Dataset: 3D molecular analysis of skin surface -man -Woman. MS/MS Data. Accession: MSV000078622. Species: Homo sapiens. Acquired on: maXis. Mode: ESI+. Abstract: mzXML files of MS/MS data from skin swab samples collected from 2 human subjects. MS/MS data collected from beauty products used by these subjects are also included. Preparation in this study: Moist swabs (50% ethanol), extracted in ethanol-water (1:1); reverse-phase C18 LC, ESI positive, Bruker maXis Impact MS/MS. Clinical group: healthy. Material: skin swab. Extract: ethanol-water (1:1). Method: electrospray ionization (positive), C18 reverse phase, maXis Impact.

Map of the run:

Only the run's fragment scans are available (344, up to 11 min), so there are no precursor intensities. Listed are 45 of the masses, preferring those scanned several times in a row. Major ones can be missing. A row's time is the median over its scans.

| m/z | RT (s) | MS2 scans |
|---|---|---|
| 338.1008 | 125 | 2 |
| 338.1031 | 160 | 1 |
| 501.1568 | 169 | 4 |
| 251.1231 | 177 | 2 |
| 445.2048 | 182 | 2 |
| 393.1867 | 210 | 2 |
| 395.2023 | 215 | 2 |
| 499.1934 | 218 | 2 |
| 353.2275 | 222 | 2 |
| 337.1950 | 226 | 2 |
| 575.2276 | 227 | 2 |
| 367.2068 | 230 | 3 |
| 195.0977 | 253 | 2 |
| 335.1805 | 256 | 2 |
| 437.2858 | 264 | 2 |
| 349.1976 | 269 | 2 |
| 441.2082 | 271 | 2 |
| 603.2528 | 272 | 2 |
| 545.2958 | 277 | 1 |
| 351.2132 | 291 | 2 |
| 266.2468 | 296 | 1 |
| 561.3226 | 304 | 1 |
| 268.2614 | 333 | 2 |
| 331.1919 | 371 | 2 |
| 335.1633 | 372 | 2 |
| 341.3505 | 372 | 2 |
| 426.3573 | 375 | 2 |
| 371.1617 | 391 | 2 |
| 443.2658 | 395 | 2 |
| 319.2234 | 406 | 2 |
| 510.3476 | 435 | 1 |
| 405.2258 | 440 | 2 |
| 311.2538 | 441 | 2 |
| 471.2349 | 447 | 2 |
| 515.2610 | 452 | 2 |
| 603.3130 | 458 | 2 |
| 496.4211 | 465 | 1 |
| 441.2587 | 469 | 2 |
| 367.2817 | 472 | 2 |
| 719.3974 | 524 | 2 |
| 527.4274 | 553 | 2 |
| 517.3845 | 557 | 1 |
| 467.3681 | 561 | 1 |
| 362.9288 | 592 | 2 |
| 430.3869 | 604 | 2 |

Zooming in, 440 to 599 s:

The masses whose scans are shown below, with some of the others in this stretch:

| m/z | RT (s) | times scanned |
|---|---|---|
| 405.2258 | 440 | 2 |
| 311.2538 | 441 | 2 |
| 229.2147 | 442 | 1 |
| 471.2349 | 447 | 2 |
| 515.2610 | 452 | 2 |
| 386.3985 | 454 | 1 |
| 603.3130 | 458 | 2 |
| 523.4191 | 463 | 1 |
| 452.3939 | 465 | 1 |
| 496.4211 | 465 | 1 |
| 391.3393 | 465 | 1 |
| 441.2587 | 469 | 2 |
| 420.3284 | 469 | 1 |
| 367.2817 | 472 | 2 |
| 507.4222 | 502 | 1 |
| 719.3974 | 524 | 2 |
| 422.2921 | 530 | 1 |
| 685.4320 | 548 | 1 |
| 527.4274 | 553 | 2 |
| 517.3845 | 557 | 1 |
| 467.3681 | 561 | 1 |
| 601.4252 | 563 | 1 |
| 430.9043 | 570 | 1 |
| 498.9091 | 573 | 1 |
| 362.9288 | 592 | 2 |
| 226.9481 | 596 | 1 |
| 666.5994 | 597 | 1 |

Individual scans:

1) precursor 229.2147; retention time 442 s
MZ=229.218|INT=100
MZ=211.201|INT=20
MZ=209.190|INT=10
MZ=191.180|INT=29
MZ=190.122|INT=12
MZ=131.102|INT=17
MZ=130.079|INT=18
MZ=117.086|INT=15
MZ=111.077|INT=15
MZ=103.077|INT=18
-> Likely formula C14H28O2 ([M+H]+, ion C14H29O2+).

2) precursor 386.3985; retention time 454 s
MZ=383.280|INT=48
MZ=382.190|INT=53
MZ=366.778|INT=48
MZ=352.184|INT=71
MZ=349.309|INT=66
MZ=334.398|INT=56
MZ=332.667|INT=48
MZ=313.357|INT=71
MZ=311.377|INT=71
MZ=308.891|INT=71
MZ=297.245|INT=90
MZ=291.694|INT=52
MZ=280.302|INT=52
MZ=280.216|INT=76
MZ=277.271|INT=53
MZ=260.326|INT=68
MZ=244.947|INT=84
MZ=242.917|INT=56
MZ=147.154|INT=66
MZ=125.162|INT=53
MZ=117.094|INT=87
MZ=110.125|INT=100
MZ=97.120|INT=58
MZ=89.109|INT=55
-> Tentative composition C24H52NO2+. This scan alone may not settle the call. Some main peaks are unassigned, so the spectrum may be mixed.

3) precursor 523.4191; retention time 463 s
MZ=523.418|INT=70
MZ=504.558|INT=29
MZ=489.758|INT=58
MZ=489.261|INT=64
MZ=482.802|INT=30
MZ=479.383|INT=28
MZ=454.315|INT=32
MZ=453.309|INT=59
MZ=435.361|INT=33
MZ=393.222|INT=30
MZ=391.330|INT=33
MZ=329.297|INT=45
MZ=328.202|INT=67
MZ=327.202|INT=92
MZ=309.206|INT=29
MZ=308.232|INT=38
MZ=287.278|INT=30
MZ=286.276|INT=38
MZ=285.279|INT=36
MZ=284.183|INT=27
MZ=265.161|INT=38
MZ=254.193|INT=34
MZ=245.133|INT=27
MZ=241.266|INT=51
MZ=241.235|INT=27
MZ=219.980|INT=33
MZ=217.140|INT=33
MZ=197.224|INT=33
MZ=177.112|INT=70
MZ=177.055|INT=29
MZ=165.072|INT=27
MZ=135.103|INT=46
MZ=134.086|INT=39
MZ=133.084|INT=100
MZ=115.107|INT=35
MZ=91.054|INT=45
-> Tentative composition C28H59O8+. Some main peaks are unassigned, so the spectrum may be mixed.

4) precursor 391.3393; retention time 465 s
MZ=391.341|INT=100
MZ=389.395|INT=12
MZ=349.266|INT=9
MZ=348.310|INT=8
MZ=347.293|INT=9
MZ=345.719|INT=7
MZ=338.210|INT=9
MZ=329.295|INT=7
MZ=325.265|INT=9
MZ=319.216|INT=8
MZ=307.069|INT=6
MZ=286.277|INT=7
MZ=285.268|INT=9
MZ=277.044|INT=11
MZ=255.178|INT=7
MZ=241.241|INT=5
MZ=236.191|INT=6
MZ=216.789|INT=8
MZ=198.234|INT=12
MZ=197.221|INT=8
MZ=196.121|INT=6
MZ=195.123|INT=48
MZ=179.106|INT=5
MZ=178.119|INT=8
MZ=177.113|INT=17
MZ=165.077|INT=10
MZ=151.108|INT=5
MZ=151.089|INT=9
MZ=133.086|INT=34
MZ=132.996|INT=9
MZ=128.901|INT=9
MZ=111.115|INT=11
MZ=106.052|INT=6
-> Tentative composition C22H47O5+.

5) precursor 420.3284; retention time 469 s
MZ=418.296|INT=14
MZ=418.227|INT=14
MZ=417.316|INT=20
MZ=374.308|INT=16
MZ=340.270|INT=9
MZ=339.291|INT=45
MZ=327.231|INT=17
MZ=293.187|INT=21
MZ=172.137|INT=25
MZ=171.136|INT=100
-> Tentative composition C22H46NO6+. This scan alone may not settle the call. Some main peaks are unassigned, so the spectrum may be mixed.

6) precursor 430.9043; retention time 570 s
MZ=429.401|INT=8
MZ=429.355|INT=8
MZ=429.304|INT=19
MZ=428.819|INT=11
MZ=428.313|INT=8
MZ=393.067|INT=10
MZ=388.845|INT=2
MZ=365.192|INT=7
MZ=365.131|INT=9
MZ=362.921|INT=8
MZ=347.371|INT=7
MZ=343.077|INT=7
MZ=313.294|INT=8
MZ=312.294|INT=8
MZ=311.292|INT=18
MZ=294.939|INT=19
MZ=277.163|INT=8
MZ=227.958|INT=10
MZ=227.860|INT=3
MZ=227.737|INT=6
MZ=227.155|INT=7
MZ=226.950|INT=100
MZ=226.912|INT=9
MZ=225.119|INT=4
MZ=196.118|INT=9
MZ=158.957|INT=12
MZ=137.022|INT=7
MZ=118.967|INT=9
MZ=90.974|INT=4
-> Reads as inorganic or metal-containing ion. This scan alone may not settle the call. (p = 0.58)

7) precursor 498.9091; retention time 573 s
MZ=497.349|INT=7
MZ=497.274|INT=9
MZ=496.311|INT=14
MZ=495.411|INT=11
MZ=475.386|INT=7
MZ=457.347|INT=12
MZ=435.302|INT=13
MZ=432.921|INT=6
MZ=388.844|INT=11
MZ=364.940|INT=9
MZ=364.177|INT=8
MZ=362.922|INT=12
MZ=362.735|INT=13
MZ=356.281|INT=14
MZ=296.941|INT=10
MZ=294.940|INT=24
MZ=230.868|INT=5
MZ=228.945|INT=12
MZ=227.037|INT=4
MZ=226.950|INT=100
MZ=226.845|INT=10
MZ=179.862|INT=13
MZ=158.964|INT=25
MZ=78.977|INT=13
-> Reads as inorganic or metal-containing ion. (p = 0.65)

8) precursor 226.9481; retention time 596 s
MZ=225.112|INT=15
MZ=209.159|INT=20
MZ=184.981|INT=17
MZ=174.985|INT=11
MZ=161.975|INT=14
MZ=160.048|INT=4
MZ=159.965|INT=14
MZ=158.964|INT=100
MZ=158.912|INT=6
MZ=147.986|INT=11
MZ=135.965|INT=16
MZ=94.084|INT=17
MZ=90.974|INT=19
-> Reads as inorganic or metal-containing ion. (p = 0.65)

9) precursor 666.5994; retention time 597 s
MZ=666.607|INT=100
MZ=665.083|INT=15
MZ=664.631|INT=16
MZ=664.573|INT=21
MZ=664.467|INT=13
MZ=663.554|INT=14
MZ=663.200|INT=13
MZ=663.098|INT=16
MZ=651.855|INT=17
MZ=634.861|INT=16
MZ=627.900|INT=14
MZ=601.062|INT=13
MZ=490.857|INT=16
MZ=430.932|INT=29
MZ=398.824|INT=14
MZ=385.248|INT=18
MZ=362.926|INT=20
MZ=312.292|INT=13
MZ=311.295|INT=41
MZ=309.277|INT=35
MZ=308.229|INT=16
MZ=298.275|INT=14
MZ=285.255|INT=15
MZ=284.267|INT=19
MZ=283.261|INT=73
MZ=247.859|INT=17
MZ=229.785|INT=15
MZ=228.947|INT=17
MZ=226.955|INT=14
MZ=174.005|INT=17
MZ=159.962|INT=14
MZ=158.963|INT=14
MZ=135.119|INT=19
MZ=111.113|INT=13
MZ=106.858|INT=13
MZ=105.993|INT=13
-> Tentative composition C41H80NO5+.

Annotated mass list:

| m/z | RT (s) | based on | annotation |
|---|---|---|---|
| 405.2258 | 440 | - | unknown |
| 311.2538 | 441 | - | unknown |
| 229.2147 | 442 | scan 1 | probably C14H28O2 [M+H]+ |
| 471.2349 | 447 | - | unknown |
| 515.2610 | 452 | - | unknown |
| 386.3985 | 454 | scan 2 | tentatively C24H52NO2+ (the spectrum may be mixed) |
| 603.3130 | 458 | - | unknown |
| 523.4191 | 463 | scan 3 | tentatively C28H59O8+ (the spectrum may be mixed) |
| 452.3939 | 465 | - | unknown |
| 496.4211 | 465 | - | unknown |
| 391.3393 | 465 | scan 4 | tentatively C22H47O5+ |
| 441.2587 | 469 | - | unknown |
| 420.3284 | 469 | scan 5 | tentatively C22H46NO6+ (the spectrum may be mixed) |
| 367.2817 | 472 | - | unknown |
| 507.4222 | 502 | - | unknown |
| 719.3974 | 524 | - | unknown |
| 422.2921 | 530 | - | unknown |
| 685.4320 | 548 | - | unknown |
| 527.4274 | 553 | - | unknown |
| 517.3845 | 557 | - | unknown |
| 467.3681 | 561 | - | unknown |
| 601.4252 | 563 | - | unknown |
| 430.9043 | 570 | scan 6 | probably an inorganic or metal-containing ion |
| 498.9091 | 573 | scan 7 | probably an inorganic or metal-containing ion |
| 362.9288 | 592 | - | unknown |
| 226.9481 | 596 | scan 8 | probably an inorganic or metal-containing ion |
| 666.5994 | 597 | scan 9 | tentatively C41H80NO5+ |